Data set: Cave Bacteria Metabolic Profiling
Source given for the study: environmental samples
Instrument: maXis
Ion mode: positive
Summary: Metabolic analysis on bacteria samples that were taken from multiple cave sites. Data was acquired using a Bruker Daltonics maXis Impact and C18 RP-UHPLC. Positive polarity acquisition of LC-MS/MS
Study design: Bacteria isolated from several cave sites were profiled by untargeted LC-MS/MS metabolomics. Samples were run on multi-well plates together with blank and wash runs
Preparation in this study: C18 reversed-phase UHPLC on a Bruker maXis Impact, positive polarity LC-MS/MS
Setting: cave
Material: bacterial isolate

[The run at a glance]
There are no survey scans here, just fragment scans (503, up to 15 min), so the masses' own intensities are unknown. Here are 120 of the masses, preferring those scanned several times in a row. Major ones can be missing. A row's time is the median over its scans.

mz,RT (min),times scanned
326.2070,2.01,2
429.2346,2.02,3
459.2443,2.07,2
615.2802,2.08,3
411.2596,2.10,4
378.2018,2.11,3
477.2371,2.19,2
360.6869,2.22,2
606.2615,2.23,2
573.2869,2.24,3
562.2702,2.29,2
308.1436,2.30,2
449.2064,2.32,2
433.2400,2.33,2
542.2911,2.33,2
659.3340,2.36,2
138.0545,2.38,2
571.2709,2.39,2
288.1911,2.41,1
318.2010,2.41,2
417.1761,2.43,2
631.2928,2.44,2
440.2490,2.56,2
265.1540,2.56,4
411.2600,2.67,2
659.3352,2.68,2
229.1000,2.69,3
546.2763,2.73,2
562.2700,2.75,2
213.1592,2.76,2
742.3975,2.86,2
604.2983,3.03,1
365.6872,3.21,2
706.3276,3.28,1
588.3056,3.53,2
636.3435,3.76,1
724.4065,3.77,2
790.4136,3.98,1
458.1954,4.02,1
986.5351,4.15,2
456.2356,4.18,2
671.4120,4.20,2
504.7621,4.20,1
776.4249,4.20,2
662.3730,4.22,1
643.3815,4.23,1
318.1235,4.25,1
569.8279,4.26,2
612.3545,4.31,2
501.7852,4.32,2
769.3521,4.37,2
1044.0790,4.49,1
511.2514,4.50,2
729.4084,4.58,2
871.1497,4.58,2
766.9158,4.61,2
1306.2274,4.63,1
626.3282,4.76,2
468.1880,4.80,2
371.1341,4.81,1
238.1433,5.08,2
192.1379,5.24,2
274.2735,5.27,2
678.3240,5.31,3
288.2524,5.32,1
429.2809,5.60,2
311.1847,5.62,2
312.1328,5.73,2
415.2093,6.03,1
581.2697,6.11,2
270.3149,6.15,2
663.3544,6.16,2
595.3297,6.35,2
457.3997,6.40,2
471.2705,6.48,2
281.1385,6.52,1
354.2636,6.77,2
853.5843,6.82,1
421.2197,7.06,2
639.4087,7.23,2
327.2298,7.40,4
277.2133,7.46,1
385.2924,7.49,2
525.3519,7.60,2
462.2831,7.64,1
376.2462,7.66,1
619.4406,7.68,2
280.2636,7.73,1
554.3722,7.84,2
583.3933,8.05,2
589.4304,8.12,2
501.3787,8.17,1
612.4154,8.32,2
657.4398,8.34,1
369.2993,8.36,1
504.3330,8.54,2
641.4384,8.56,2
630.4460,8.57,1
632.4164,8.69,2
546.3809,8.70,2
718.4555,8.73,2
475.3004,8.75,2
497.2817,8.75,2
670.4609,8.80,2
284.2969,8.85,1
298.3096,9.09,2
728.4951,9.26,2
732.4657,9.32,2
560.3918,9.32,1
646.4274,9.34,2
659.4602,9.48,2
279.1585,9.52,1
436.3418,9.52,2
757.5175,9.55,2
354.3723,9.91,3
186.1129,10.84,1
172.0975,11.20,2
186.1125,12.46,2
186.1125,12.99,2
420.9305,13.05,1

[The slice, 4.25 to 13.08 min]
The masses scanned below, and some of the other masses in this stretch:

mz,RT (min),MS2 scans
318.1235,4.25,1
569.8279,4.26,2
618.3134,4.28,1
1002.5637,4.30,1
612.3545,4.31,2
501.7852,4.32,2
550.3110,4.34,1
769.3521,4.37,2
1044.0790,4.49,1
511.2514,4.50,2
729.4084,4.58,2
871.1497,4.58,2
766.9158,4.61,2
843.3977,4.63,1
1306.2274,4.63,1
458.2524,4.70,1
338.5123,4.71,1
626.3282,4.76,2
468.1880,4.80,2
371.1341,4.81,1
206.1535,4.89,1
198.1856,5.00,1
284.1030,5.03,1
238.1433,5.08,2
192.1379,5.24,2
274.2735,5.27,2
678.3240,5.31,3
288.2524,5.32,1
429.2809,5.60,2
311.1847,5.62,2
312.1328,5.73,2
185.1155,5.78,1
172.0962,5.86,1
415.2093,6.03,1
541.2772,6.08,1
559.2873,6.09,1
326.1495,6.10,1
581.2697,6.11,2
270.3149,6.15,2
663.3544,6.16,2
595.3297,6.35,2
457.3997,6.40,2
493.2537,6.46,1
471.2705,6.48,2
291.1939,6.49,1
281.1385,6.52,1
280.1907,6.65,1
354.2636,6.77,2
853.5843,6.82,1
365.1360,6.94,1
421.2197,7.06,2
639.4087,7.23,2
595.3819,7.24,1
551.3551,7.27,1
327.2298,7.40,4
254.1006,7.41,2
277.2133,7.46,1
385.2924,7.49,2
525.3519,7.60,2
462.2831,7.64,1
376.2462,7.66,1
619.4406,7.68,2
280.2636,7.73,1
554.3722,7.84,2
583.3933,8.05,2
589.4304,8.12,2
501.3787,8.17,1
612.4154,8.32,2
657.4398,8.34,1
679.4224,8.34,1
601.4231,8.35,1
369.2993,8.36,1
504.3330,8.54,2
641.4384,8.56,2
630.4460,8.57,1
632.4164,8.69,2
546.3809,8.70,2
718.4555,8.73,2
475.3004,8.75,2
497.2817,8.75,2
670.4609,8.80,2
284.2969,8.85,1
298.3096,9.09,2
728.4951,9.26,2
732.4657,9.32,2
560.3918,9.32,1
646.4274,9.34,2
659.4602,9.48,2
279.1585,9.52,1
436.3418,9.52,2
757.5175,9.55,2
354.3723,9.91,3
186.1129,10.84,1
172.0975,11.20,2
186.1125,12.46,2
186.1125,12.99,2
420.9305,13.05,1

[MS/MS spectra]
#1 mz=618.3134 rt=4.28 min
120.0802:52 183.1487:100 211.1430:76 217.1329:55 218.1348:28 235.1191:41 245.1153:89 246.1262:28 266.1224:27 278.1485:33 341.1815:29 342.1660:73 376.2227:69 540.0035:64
No confident formula. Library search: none.

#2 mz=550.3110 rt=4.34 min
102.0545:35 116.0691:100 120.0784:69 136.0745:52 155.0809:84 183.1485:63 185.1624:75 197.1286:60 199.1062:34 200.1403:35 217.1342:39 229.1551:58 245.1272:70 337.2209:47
Fragments with one fitting formula: 116.0691 C5H10NO2+, 102.0545 C4H8NO2+. No confident formula. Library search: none.

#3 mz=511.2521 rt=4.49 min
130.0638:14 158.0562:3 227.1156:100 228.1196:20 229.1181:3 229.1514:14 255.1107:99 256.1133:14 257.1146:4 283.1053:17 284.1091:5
C27H35N4O6+; most likely C27H34N4O6 as [M+H]+. No structure assigned. Estimated probability 0.94.
Fragment ions: 130.0638 C9H8N+

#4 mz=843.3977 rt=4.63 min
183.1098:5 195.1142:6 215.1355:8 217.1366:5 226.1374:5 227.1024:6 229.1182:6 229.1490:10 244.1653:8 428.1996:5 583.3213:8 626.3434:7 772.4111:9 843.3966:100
Tentative composition C41H56N8NaO10+. This ion alone may not settle the call. Estimated probability 0.62.

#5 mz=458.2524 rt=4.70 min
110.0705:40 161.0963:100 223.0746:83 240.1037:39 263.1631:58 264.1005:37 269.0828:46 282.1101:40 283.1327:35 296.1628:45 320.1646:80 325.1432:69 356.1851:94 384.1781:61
C26H36NO6+; most likely C26H35NO6 as [M+H]+. No structure assigned. Estimated probability 0.87.
Fragment ions: 161.0963 C11H13O+ | 223.0746 C15H11O2+ | 240.1037 C15H14NO2+ | 263.1631 C16H23O3+ | 269.0828 C16H13O4+ | 283.1327 C18H19O3+ | 296.1628 C19H22NO2+ | 325.1432 C20H21O4+ | 356.1851 C21H26NO4+ | 384.1781 C22H26NO5+ loss of C4H10O

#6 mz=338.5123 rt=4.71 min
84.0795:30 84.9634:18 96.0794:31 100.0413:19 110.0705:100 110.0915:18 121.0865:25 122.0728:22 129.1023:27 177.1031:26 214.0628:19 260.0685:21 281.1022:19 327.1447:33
Fragments with one fitting formula: 100.0413 C4H6NO2+, 84.0795 C5H10N+. Possible markers: 84.0795 (lysine or pipecolate immonium). No confident formula. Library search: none.

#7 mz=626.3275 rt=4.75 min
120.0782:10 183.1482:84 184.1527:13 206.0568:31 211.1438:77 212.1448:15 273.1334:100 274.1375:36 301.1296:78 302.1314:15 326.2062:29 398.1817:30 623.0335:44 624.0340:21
C31H44N7O7+; most likely C31H43N7O7 as [M+H]+. No structure assigned. Estimated probability 0.83.
Fragment ions: 183.1482 C10H19N2O+ | 206.0568 C9H8N3O3+ | 211.1438 C11H19N2O2+

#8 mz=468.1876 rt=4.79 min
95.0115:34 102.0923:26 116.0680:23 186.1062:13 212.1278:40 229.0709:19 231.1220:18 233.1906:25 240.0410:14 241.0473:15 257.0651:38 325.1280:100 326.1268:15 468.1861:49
No confident formula. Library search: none.

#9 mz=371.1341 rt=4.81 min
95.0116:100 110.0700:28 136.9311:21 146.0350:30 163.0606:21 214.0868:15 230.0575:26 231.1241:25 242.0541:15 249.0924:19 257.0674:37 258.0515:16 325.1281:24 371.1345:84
Losses from the precursor: CH2O2 to 325.1281. No confident formula. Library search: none.

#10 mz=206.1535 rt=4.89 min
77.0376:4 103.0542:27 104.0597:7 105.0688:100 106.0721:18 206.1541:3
The ion is C13H20NO+. A better scan would help confirm this. Estimated probability 0.98.
Fragment ions: 77.0376 C6H5+ | 103.0542 C8H7+ | 105.0688 C8H9+ | 206.1541 C13H20NO+ (precursor)

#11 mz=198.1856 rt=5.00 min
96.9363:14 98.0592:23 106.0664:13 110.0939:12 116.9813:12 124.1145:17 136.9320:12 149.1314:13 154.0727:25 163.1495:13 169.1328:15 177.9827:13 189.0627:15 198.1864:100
Tentative composition C12H24NO+. Some main peaks are unassigned, so the spectrum may be mixed.

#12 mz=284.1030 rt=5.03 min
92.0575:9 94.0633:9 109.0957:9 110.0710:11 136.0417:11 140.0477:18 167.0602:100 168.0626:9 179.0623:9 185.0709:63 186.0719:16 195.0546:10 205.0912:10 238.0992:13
Tentatively 2-(9H-pyrido[3,4-b]indole-3-carbonylamino)propanoic acid, CC(NC(=O)c1cc2c(cn1)[nH]c1ccccc12)C(=O)O (C15H13N3O3, [M+H]+). Estimated probability 0.69.
Fragment ions: 94.0633 C6H8N+ | 110.0710 C5H8N3+ | 167.0602 C11H7N2+ | 179.0623 C12H7N2+ | 185.0709 C11H9N2O+ loss of C4H5NO2 | 195.0546 C12H7N2O+ loss of C3H7NO2 | 238.0992 C14H12N3O+ loss of CH2O2
Possible structures for C15H13N3O3 [M+H]+ (probability): 2-(9H-pyrido[3,4-b]indole-3-carbonylamino)propanoic acid, CC(NC(=O)c1cc2c(cn1)[nH]c1ccccc12)C(=O)O: 0.69 | none of these: 0.31

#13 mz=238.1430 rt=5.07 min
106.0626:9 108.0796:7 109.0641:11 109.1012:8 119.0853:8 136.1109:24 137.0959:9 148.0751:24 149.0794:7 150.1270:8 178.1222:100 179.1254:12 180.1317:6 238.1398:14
C13H20NO3+; most likely C13H19NO3 as [M+H]+. No structure assigned. Estimated probability 0.79.
Fragment ions: 108.0796 C7H10N+ | 109.0641 C7H9O+ | 109.1012 C8H13+ | 119.0853 C9H11+ | 136.1109 C9H14N+ | 137.0959 C9H13O+ | 148.0751 C9H10NO+ loss of C4H10O2 | 150.1270 C10H16N+ loss of C3H4O3 | 178.1222 C11H16NO+ loss of C2H4O2

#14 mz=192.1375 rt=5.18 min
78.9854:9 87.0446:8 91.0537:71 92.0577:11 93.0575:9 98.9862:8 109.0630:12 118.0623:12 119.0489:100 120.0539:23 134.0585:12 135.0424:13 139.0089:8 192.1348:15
Tentatively DEET, CCN(CC)C(=O)c1cccc(C)c1 (C12H17NO, [M+H]+). Estimated probability 0.57.
Fragment ions: 91.0537 C7H7+ | 109.0630 C7H9O+ loss of C5H9N | 119.0489 C8H7O+ loss of C4H11N | 134.0585 C8H8NO+ loss of C4H10
Possible structures for C12H17NO [M+H]+ (probability): DEET, CCN(CC)C(=O)c1cccc(C)c1: 0.57 | N,N-diethyl-2-methylbenzamide, CCN(CC)C(=O)c1ccccc1C: 0.03 | none of these: 0.40

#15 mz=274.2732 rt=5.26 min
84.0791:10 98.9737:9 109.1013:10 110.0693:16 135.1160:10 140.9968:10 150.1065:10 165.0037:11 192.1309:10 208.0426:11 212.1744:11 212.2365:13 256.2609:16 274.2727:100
Tentative composition C16H36NO2+. A better scan would help confirm this.

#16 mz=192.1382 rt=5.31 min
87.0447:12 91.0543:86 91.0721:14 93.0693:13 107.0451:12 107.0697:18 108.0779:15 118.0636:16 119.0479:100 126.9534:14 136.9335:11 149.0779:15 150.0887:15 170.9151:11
C12H18NO+; most likely C12H17NO as [M+H]+. No structure assigned. Estimated probability 0.95. Class: Benzene and substituted derivatives.
Fragment ions: 91.0543 C7H7+ | 93.0693 C7H9+ loss of C5H9NO | 118.0636 C8H8N+ loss of C4H10O | 119.0479 C8H7O+ loss of C4H11N
Possible structures for C12H17NO [M+H]+ (probability): DEET, CCN(CC)C(=O)c1cccc(C)c1: 0.25 | none of these: 0.75

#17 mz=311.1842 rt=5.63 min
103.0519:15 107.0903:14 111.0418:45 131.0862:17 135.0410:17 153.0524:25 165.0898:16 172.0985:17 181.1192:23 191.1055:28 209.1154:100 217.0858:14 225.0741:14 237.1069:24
Tentative composition C17H27O5+. A better scan would help confirm this. Some main peaks are unassigned, so the spectrum may be mixed.

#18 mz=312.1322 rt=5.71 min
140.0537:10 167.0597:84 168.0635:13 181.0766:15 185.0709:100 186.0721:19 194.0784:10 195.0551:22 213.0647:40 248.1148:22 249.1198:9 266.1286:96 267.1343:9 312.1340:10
Tentatively CC(C)C(NC(=O)c1cc2c(cn1)[nH]c1ccccc12)C(=O)O (C17H17N3O3, [M+H]+). Estimated probability 0.55.
Fragment ions: 167.0597 C11H7N2+ | 181.0766 C12H9N2+ | 185.0709 C11H9N2O+ | 195.0551 C12H7N2O+ | 213.0647 C12H9N2O2+ loss of C5H9NO | 266.1286 C16H16N3O+ loss of CH2O2 | 312.1340 C17H18N3O3+ (precursor)
Possible structures for C17H17N3O3 [M+H]+ (probability): CC(C)C(NC(=O)c1cc2c(cn1)[nH]c1ccccc12)C(=O)O: 0.55 | CC(C)C(NC(=O)c1nccc2c1[nH]c1ccccc12)C(=O)O (in silico): 0.05 | none of these: 0.40

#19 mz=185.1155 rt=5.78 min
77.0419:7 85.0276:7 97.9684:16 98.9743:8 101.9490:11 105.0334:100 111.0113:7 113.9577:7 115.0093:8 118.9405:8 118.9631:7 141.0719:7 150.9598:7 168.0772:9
Formula candidates: C10H17O3+, score 0.08. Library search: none.

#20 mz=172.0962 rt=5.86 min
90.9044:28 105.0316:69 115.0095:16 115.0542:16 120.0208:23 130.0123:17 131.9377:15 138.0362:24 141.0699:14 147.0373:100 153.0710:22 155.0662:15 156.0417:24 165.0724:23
Tentative composition C8H14NO3+. A better scan would help confirm this. Some main peaks are unassigned, so the spectrum may be mixed.

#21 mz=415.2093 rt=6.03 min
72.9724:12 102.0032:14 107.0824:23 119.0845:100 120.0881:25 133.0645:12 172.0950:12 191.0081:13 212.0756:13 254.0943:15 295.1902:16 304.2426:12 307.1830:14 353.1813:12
Tentative composition C22H32NaO6+. A better scan would help confirm this.

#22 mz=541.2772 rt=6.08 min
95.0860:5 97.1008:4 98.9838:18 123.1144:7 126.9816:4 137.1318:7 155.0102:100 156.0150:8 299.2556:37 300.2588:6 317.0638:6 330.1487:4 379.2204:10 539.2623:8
The ion is C24H46O11P+. This ion alone may not settle the call. Estimated probability 0.95.
Fragment ions: 95.0860 C7H11+ | 97.1008 C7H13+ | 98.9838 H4O4P+ | 137.1318 C10H17+ | 155.0102 C3H8O5P+ | 299.2556 C18H35O3+ | 317.0638 C9H18O10P+ | 379.2204 C18H36O6P+

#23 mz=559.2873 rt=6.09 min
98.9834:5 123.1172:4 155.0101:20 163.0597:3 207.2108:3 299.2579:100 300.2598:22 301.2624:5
The ion is C24H48O12P+. Estimated probability 0.99. Class: Glycerophospholipids.
Fragment ions: 98.9834 H4O4P+ | 123.1172 C9H15+ | 155.0101 C3H8O5P+ | 299.2579 C18H35O3+

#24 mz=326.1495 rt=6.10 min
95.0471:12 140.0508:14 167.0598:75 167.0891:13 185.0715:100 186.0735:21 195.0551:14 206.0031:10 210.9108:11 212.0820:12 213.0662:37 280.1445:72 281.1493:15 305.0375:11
C18H20N3O3+; most likely C18H19N3O3 as [M+H]+. No structure assigned. Estimated probability 0.86.
Fragment ions: 140.0508 C10H6N+ | 167.0598 C11H7N2+ | 185.0715 C11H9N2O+ | 195.0551 C12H7N2O+ | 212.0820 C12H10N3O+ | 213.0662 C12H9N2O2+ | 280.1445 C17H18N3O+ loss of CH2O2

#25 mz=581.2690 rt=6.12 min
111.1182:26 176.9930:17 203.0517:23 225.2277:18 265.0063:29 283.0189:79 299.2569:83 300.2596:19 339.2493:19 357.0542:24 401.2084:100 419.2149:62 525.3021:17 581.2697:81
Tentatively the lipid LPI 15:0 (C24H47O12P, [M+Na]+). A better scan would help confirm this. Estimated probability 0.69.
Fragment ions: 111.1182 C8H15+ | 203.0517 C6H12NaO6+ | 299.2569 C18H35O3+ | 401.2084 C18H35NaO6P+ | 581.2697 C24H47NaO12P+ (precursor)

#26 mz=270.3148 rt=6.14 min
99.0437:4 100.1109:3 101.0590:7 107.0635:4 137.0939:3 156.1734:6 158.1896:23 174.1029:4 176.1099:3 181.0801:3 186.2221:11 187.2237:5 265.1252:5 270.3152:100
Tentative composition C18H40N+.

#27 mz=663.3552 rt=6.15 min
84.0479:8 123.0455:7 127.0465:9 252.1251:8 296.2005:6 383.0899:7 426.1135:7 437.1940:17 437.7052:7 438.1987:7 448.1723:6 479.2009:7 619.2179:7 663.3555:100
Ion C38H44FN8O2+; neutral C38H43FN8O2, RDBE 21; structure open.
Fragment ions: 123.0455 C7H7O2+ | 383.0899 C22H12FN4O2+ | 426.1135 C22H13FN7O2+ | 479.2009 C28H24FN6O+ | 663.3555 C38H44FN8O2+ (precursor)

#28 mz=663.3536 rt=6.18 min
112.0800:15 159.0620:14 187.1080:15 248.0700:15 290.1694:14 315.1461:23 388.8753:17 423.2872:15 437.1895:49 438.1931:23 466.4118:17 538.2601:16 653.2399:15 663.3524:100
The ion is C30H56NaO14+. This ion alone may not settle the call.

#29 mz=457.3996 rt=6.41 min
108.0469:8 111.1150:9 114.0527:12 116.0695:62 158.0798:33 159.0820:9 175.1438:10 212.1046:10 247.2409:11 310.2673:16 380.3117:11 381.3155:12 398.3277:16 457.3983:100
Losses from the precursor: C3H9N to 398.3277. Fragments with one fitting formula: 116.0695 C5H10NO2+. Formula candidates: C26H53N2O4+, score 0.15. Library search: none.

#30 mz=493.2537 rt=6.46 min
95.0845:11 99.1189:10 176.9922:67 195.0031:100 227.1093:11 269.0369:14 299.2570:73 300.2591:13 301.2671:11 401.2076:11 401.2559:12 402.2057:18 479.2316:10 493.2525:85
Probably LPG 15:0, C21H43O9P, as [M+Na]+. Estimated probability 0.75.
Fragment ions: 176.9922 C3H7NaO5P+ | 195.0031 C3H9NaO6P+ | 227.1093 C15H15O2+ | 299.2570 C18H35O3+ | 493.2525 C21H43NaO9P+ (precursor)

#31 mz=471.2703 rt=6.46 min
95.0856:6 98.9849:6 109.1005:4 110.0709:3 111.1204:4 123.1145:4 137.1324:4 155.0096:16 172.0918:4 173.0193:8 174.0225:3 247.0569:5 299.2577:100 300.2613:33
Comes out with scan 30, and the two masses fit one molecule, C21H43O9P, as [M+Na]+ there and [M+H]+ here. Lipid LPG 15:0 (C21H43O9P, [M+H]+); chains and positions are not fixed. Estimated probability 0.92.
Fragment ions: 95.0856 C7H11+ | 98.9849 H4O4P+ | 109.1005 C8H13+ | 155.0096 C3H8O5P+ | 173.0193 C3H10O6P+ | 299.2577 C18H35O3+

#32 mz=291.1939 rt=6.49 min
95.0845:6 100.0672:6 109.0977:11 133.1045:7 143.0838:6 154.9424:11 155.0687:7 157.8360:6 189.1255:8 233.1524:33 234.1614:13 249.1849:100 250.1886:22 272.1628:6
Tentative composition C18H27O3+. Estimated probability 0.87.
Fragment ions: 95.0845 C7H11+ | 143.0838 C11H11+ | 155.0687 C8H11O3+ | 189.1255 C13H17O+ | 233.1524 C15H21O2+ loss of C3H6O | 249.1849 C16H25O2+ loss of C2H2O

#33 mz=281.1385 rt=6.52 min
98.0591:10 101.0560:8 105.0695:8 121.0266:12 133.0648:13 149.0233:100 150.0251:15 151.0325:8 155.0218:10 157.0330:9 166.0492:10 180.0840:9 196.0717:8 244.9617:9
C15H21O5+; most likely C15H20O5 as [M+H]+. No structure assigned. Estimated probability 0.72.
Fragment ions: 105.0695 C8H9+ | 121.0266 C7H5O2+ | 133.0648 C9H9O+ | 149.0233 C8H5O3+

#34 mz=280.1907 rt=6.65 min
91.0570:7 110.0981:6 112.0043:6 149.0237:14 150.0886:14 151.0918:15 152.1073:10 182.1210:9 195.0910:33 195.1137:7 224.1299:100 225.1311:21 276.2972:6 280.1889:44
C16H26NO3+; most likely C16H25NO3 as [M+H]+. No structure assigned. Estimated probability 0.74.
Fragment ions: 110.0981 C7H12N+ | 112.0043 C4H2NO3+ | 149.0237 C8H5O3+ | 152.1073 C9H14NO+ | 224.1299 C12H18NO3+ loss of C4H8 | 280.1889 C16H26NO3+ (precursor)

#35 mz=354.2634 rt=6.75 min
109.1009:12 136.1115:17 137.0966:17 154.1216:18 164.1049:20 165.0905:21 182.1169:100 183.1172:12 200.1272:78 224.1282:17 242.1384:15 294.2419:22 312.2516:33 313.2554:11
C20H36NO4+; most likely C20H35NO4 as [M+H]+. No structure assigned. Estimated probability 0.76.
Fragment ions: 109.1009 C8H13+ | 136.1115 C9H14N+ | 137.0966 C9H13O+ | 154.1216 C9H16NO+ | 165.0905 C10H13O2+ | 182.1169 C10H16NO2+ | 183.1172 C14H15+ | 200.1272 C10H18NO3+ | 224.1282 C12H18NO3+ | 242.1384 C12H20NO4+ | 294.2419 C18H32NO2+ loss of C2H4O2 | 312.2516 C18H34NO3+ loss of C2H2O
Possible structures for C20H35NO4 [M+H]+ (probability): CCCCCCCCCC(=O)OC1CC2CC(OC(C)=O)C(C1)N2C: 0.05 | CCCCCCCCCC(=O)N1C(=O)C(C(C)O)=C(O)C1CC(C)C (in silico): 0.05 | none of these: 0.90

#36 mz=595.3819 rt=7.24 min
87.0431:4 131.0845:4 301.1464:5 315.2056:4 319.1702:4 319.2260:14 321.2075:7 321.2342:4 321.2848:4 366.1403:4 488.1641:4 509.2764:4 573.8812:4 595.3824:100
Tentative composition C31H56NaO9+. This ion alone may not settle the call. Estimated probability 0.60.
Fragment ions: 87.0431 C4H7O2+ | 509.2764 C25H42NaO9+ loss of C6H14 | 595.3824 C31H56NaO9+ (precursor)

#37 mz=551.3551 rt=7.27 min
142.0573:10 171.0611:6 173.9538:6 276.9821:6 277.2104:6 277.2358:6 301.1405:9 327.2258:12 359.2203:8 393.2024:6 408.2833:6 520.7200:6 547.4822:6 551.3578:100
Tentative composition C29H52NaO8+. This ion alone may not settle the call.

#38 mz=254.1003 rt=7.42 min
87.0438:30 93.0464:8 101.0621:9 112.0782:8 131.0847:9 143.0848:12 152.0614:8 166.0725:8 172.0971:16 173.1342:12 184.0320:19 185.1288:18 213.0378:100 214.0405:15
Fragments with one fitting formula: 87.0438 C4H7O2+. No confident formula. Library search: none.

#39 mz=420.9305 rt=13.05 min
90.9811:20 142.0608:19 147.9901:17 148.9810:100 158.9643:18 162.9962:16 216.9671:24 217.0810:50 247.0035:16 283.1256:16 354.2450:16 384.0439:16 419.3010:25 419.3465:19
No confident formula. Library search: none.

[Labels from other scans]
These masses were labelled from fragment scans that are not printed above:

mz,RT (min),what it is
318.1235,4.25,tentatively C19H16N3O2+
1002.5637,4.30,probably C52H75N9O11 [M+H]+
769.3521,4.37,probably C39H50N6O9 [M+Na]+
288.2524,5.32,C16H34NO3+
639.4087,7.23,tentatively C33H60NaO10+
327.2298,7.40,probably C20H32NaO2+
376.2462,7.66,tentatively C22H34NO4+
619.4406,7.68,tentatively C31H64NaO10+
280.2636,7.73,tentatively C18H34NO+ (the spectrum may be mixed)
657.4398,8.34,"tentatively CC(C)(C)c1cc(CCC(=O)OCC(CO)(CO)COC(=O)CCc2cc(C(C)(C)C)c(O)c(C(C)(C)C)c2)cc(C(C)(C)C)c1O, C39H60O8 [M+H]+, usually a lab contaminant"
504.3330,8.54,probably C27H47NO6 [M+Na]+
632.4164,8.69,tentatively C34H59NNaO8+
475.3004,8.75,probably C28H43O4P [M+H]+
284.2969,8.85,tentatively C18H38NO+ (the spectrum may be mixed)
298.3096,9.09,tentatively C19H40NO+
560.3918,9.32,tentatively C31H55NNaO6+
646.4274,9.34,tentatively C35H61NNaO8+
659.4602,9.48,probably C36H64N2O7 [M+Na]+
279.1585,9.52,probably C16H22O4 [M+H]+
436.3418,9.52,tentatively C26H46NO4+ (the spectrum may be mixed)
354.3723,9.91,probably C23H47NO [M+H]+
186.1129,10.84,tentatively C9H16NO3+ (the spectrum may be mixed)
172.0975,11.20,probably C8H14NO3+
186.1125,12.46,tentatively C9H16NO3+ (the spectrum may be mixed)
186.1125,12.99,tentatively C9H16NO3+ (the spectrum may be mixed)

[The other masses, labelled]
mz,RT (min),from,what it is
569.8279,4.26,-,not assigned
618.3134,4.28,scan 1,not assigned
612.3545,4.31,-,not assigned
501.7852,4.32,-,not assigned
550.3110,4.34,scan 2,not assigned
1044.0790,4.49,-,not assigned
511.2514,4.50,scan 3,probably C27H34N4O6 [M+H]+
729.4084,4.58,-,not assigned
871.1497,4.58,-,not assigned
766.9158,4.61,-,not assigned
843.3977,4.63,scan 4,tentatively C41H56N8NaO10+
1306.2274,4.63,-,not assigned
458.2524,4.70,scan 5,probably C26H35NO6 [M+H]+
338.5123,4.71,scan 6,not assigned
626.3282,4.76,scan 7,probably C31H43N7O7 [M+H]+
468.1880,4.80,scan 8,not assigned
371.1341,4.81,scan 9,not assigned
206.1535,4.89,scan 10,probably C13H20NO+
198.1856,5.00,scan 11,tentatively C12H24NO+ (the spectrum may be mixed)
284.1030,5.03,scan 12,"tentatively 2-(9H-pyrido[3,4-b]indole-3-carbonylamino)propanoic acid, C15H13N3O3 [M+H]+"
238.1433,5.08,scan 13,probably C13H19NO3 [M+H]+
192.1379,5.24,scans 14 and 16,"tentatively DEET, C12H17NO [M+H]+"
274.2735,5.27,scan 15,tentatively C16H36NO2+
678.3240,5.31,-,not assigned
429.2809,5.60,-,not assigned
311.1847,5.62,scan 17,tentatively C17H27O5+ (the spectrum may be mixed)
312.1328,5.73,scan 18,"tentatively CC(C)C(NC(=O)c1cc2c(cn1)[nH]c1ccccc12)C(=O)O, C17H17N3O3 [M+H]+"
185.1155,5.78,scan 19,not assigned
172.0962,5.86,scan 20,tentatively C8H14NO3+ (the spectrum may be mixed)
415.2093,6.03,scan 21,tentatively C22H32NaO6+
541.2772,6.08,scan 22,probably C24H46O11P+
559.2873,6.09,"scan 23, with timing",probably [M+H]+ of the molecule that gives 581.2697 (tentatively LPI 15:0)
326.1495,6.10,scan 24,probably C18H19N3O3 [M+H]+
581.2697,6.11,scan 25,"tentatively LPI 15:0, C24H47O12P [M+Na]+"
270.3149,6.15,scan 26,tentatively C18H40N+
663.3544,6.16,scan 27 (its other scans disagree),C38H44FN8O2+
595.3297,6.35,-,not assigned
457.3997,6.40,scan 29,not assigned
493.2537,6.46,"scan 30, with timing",probably [M+Na]+ of the molecule that gives 471.2705 (LPG 15:0)
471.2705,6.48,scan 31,"LPG 15:0, C21H43O9P [M+H]+"
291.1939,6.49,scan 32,tentatively C18H27O3+
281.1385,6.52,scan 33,probably C15H20O5 [M+H]+
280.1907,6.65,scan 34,probably C16H25NO3 [M+H]+
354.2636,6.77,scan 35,probably C20H35NO4 [M+H]+
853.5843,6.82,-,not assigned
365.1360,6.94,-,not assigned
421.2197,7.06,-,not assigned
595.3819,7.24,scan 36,tentatively C31H56NaO9+
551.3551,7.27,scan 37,tentatively C29H52NaO8+
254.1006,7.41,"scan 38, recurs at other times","not assigned (perhaps background, or a peak's tail)"
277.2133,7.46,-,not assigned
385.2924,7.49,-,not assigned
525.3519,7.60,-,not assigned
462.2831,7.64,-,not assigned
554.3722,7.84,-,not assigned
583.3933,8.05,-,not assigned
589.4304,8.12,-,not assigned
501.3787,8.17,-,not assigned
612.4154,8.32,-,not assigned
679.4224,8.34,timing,"probably [M+Na]+ of the molecule that gives 657.4398 (C39H60O8), usually a lab contaminant"
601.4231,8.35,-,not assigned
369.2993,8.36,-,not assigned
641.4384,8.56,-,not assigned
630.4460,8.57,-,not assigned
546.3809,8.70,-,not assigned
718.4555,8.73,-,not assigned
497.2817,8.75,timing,probably [M+Na]+ of the molecule that gives 475.3004 (C28H43O4P)
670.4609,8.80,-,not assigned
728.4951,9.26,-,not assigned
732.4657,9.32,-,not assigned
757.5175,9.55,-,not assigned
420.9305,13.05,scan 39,not assigned

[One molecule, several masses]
- At 6.11 min, 2 masses probably come from one molecule, tentatively LPI 15:0 (C24H47O12P): 581.2697 [M+Na]+ and 559.2873 [M+H]+.
- At 6.48 min, 2 masses probably come from one molecule, LPG 15:0 (C21H43O9P): 471.2705 [M+H]+ and 493.2537 [M+Na]+.
- At 8.34 min, 2 masses probably come from one molecule, tentatively CC(C)(C)c1cc(CCC(=O)OCC(CO)(CO)COC(=O)CCc2cc(C(C)(C)C)c(O)c(C(C)(C)C)c2)cc(C(C)(C)C)c1O (C39H60O8), usually a lab contaminant: 657.4398 [M+H]+ and 679.4224 [M+Na]+.
- At 8.75 min, 2 masses probably come from one molecule, C28H43O4P: 475.3004 [M+H]+ and 497.2817 [M+Na]+.